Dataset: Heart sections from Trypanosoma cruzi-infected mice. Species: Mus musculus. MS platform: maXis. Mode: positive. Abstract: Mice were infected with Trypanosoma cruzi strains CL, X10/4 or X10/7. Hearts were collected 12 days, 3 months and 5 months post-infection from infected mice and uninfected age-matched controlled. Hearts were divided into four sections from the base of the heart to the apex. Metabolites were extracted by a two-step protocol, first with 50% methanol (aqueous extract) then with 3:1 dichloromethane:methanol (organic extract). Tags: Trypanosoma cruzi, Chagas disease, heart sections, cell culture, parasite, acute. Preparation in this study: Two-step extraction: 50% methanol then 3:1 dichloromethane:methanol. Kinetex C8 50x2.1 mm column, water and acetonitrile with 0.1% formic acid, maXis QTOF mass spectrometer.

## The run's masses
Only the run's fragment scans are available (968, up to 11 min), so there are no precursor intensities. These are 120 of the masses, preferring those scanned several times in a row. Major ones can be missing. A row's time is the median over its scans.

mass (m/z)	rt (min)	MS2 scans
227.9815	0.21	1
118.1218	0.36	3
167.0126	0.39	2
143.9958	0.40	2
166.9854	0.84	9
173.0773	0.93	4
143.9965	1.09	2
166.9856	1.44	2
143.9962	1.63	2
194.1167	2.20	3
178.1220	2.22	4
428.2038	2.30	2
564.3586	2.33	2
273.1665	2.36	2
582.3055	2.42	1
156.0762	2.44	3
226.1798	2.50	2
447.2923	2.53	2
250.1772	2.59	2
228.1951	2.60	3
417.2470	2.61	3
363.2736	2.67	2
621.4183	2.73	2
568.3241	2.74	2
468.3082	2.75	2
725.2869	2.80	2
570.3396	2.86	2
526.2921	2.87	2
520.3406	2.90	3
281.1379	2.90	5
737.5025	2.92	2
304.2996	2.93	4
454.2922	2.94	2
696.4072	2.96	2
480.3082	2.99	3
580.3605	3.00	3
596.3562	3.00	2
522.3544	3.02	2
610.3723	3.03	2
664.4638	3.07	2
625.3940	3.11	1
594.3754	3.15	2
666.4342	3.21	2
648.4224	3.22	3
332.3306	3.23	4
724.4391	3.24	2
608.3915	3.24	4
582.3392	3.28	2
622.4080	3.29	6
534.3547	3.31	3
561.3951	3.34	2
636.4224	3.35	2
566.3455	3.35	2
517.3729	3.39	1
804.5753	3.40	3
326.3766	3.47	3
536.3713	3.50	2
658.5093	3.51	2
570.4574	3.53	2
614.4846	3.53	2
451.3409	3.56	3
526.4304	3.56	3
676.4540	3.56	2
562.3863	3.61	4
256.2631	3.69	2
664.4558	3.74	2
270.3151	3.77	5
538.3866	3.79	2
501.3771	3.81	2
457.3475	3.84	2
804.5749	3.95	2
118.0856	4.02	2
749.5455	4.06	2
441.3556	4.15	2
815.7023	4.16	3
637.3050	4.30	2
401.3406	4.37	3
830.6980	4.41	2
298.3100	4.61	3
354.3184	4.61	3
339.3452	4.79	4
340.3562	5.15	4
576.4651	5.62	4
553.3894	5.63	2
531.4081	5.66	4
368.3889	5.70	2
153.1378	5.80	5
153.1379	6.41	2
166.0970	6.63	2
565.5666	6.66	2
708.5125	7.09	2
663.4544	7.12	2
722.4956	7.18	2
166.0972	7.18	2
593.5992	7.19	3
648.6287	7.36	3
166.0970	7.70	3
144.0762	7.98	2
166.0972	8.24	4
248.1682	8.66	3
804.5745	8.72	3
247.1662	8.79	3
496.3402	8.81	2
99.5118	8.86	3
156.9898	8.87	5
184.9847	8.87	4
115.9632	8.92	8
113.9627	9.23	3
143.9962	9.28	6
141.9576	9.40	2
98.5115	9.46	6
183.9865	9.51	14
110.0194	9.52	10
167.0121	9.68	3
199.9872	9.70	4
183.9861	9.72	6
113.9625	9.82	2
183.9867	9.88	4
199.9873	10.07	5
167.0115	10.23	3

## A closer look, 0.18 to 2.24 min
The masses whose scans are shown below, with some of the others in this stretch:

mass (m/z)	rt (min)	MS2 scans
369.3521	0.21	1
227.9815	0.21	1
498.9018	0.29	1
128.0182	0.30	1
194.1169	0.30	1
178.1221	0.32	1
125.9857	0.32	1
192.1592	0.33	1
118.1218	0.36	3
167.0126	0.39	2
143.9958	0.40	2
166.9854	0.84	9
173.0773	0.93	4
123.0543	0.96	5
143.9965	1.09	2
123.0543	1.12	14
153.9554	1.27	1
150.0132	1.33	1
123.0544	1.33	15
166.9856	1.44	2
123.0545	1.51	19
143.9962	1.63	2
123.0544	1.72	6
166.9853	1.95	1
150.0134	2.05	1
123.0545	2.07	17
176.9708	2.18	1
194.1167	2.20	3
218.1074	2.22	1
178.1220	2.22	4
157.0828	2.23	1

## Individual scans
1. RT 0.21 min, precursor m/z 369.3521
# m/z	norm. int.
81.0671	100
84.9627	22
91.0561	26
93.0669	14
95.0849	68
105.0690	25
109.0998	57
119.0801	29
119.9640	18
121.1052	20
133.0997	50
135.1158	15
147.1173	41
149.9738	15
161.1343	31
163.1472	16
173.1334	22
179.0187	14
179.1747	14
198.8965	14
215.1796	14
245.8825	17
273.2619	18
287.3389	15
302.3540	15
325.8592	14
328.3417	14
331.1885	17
Ion formula probably C27H45+. Some main peaks are unassigned, so the spectrum may be mixed.

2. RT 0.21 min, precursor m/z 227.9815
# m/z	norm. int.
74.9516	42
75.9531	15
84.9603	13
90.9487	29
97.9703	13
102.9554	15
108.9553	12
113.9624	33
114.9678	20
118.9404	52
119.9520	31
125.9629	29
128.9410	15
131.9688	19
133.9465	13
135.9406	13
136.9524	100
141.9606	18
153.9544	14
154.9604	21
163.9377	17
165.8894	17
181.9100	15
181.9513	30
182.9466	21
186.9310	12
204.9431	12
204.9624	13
Likely inorganic or metal-containing ion. A better scan would help confirm this.

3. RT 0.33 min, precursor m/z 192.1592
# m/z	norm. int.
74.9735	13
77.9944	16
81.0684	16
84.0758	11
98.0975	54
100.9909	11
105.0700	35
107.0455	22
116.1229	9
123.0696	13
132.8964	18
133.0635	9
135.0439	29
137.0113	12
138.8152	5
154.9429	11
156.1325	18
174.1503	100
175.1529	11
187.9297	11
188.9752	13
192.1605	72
Likely formula C9H21NO3 ([M+H]+, ion C9H22NO3+).

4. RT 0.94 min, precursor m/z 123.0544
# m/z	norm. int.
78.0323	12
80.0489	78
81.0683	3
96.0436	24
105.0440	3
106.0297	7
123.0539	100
[M+H]+ of C6H6N2O: Nicotinamide, NC(=O)c1cccnc1.
Candidates for C6H6N2O [M+H]+, with the chance of each: Nicotinamide, NC(=O)c1cccnc1 (91%) | something else (9%)
Peak assignments: 123.0539 C6H7N2O+ precursor | 106.0297 C6H4NO+ (NH3 lost) | 105.0440 C6H5N2+ (H2O lost) | 96.0436 C5H6NO+ (HCN lost) | 80.0489 C5H6N+ (HNCO lost) | 78.0323 C5H4N+ (CH3NO lost)

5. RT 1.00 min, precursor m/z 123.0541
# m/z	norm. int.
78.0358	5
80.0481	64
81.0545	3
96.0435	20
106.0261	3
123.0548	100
[M+H]+ of C6H6N2O: Nicotinamide, NC(=O)c1cccnc1.
Candidates for C6H6N2O [M+H]+, with the chance of each: Nicotinamide, NC(=O)c1cccnc1 (90%) | something else (10%)
Peak assignments: 123.0548 C6H7N2O+ precursor | 96.0435 C5H6NO+ (HCN lost) | 80.0481 C5H6N+ (HNCO lost)

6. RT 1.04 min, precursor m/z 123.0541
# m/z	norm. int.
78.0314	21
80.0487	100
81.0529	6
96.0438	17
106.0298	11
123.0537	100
[M+H]+ of C6H6N2O: Nicotinamide, NC(=O)c1cccnc1. Class: Pyridines and derivatives.
Candidates for C6H6N2O [M+H]+, with the chance of each: Nicotinamide, NC(=O)c1cccnc1 (91%) | something else (9%)
Peak assignments: 123.0537 C6H7N2O+ precursor | 106.0298 C6H4NO+ (NH3 lost) | 96.0438 C5H6NO+ (HCN lost) | 80.0487 C5H6N+ (HNCO lost)

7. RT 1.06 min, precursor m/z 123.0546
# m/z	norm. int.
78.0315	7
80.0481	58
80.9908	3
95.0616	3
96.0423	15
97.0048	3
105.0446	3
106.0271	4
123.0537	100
[M+H]+, C6H6N2O, NC(=O)c1cccnc1, Nicotinamide [level 2] Ambiguous: Isonicotinamide (NC(=O)c1ccncc1) fits too.
Peak assignments: 123.0537 C6H7N2O+ precursor | 106.0271 C6H4NO+ (NH3 lost) | 96.0423 C5H6NO+ (HCN lost) | 80.0481 C5H6N+ (HNCO lost)

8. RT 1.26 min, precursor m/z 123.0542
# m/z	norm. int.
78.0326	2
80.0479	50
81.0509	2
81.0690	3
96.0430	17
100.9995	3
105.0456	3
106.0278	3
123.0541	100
Neutral formula C6H6N2O ([M+H]+); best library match Nicotinamide, SMILES NC(=O)c1cccnc1. The spectrum does not separate it from Isonicotinamide (NC(=O)c1ccncc1).
Peak assignments: 123.0541 C6H7N2O+ precursor | 106.0278 C6H4NO+ (NH3 lost) | 96.0430 C5H6NO+ (HCN lost) | 80.0479 C5H6N+ (HNCO lost) | 78.0326 C5H4N+ (CH3NO lost)

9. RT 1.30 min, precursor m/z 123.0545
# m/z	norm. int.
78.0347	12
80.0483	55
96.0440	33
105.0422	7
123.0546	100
[M+H]+ of C6H6N2O: Nicotinamide, NC(=O)c1cccnc1.
Candidates for C6H6N2O [M+H]+, with the chance of each: Nicotinamide, NC(=O)c1cccnc1 (90%) | something else (10%)
Peak assignments: 123.0546 C6H7N2O+ precursor | 96.0440 C5H6NO+ (HCN lost) | 80.0483 C5H6N+ (HNCO lost) | 78.0347 C5H4N+ (CH3NO lost)

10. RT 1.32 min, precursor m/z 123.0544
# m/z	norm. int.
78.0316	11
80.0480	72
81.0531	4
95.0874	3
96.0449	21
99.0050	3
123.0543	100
[M+H]+ of C6H6N2O: Nicotinamide, NC(=O)c1cccnc1. Class: Pyridines and derivatives.
Candidates for C6H6N2O [M+H]+, with the chance of each: Nicotinamide, NC(=O)c1cccnc1 (90%) | something else (10%)
Peak assignments: 123.0543 C6H7N2O+ precursor | 96.0449 C5H6NO+ (HCN lost) | 80.0480 C5H6N+ (HNCO lost)

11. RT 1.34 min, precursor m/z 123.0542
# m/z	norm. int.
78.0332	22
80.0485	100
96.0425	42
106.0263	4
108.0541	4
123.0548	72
[M+H]+ of C6H6N2O: Nicotinamide, NC(=O)c1cccnc1.
Candidates for C6H6N2O [M+H]+, with the chance of each: Nicotinamide, NC(=O)c1cccnc1 (90%) | something else (10%)
Peak assignments: 123.0548 C6H7N2O+ precursor | 96.0425 C5H6NO+ (HCN lost) | 80.0485 C5H6N+ (HNCO lost) | 78.0332 C5H4N+ (CH3NO lost)

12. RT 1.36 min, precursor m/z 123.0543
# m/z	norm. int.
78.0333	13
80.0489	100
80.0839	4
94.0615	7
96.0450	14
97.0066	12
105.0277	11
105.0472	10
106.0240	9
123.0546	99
[M+H]+ of Nicotinamide (C6H6N2O); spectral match. NC(=O)c1cccnc1 Alternative with the same formula: Isonicotinamide (NC(=O)c1ccncc1).
Peak assignments: 123.0546 C6H7N2O+ precursor | 96.0450 C5H6NO+ (HCN lost) | 80.0489 C5H6N+ (HNCO lost) | 78.0333 C5H4N+ (CH3NO lost)

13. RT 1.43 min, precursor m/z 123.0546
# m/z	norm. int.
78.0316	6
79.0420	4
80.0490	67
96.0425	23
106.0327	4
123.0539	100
[M+H]+ of C6H6N2O: Nicotinamide, NC(=O)c1cccnc1.
Candidates for C6H6N2O [M+H]+, with the chance of each: Nicotinamide, NC(=O)c1cccnc1 (90%) | something else (10%)
Peak assignments: 123.0539 C6H7N2O+ precursor | 96.0425 C5H6NO+ (HCN lost) | 80.0490 C5H6N+ (HNCO lost)

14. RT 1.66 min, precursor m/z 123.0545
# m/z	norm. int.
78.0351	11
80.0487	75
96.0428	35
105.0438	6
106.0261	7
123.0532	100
[M+H]+ of C6H6N2O: Nicotinamide, NC(=O)c1cccnc1. Class: Pyridines and derivatives.
Candidates for C6H6N2O [M+H]+, with the chance of each: Nicotinamide, NC(=O)c1cccnc1 (90%) | something else (10%)
Peak assignments: 123.0532 C6H7N2O+ precursor | 105.0438 C6H5N2+ (H2O lost) | 96.0428 C5H6NO+ (HCN lost) | 80.0487 C5H6N+ (HNCO lost)

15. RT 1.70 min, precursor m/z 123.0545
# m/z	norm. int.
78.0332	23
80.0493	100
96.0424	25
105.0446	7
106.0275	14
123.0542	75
[M+H]+ of C6H6N2O: Nicotinamide, NC(=O)c1cccnc1. Class: Pyridines and derivatives.
Candidates for C6H6N2O [M+H]+, with the chance of each: Nicotinamide, NC(=O)c1cccnc1 (90%) | something else (10%)
Peak assignments: 123.0542 C6H7N2O+ precursor | 106.0275 C6H4NO+ (NH3 lost) | 105.0446 C6H5N2+ (H2O lost) | 96.0424 C5H6NO+ (HCN lost) | 80.0493 C5H6N+ (HNCO lost) | 78.0332 C5H4N+ (CH3NO lost)

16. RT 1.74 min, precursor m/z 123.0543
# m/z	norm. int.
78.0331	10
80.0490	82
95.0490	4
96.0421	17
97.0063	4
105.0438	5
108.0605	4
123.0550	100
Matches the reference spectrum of Nicotinamide. Formula C6H6N2O, ion [M+H]+, structure NC(=O)c1cccnc1. Ambiguous: Isonicotinamide (NC(=O)c1ccncc1) fits too.
Peak assignments: 123.0550 C6H7N2O+ precursor | 80.0490 C5H6N+ (HNCO lost) | 78.0331 C5H4N+ (CH3NO lost)

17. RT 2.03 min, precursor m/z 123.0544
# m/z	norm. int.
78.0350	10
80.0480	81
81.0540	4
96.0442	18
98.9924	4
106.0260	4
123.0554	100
[M+H]+ of C6H6N2O: Nicotinamide, NC(=O)c1cccnc1.
Candidates for C6H6N2O [M+H]+, with the chance of each: Nicotinamide, NC(=O)c1cccnc1 (90%) | something else (10%)
Peak assignments: 123.0554 C6H7N2O+ precursor | 96.0442 C5H6NO+ (HCN lost) | 80.0480 C5H6N+ (HNCO lost) | 78.0350 C5H4N+ (CH3NO lost)

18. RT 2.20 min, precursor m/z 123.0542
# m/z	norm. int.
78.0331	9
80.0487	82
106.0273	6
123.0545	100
[M+H]+ of C6H6N2O; best candidate, uncertain: Nicotinamide, NC(=O)c1cccnc1. Class: Pyridines and derivatives.
Candidates for C6H6N2O [M+H]+, with the chance of each: Nicotinamide, NC(=O)c1cccnc1 (63%) | something else (37%)
Peak assignments: 123.0545 C6H7N2O+ precursor | 106.0273 C6H4NO+ (NH3 lost) | 80.0487 C5H6N+ (HNCO lost) | 78.0331 C5H4N+ (CH3NO lost)

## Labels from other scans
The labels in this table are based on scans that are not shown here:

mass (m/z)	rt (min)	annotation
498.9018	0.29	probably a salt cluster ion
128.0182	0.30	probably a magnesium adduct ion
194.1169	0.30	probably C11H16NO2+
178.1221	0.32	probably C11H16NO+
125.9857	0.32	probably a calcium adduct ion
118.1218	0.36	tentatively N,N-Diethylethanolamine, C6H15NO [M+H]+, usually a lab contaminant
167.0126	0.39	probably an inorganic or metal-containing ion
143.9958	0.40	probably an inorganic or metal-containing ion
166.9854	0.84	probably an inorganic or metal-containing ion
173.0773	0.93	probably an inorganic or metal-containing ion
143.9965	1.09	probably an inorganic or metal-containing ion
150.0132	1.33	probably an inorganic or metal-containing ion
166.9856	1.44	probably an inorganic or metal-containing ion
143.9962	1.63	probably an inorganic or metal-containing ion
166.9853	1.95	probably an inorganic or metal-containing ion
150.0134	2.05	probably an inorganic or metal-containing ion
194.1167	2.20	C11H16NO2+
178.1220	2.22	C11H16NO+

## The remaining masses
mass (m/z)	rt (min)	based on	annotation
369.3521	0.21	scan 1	tentatively C27H45+ (the spectrum may be mixed)
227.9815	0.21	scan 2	probably an inorganic or metal-containing ion
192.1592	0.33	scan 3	probably C9H21NO3 [M+H]+
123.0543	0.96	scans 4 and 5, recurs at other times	Nicotinamide, C6H6N2O [M+H]+ (perhaps background, or a peak's tail)
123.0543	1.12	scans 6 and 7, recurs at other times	Nicotinamide, C6H6N2O [M+H]+ (perhaps background, or a peak's tail)
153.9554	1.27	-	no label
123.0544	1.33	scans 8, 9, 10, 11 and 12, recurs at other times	putatively Nicotinamide or an isomer, C6H6N2O [M+H]+ (perhaps background, or a peak's tail)
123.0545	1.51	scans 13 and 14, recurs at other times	Nicotinamide, C6H6N2O [M+H]+ (perhaps background, or a peak's tail)
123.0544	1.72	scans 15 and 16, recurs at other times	Nicotinamide, C6H6N2O [M+H]+ (perhaps background, or a peak's tail)
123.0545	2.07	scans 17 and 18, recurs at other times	Nicotinamide, C6H6N2O [M+H]+ (perhaps background, or a peak's tail)
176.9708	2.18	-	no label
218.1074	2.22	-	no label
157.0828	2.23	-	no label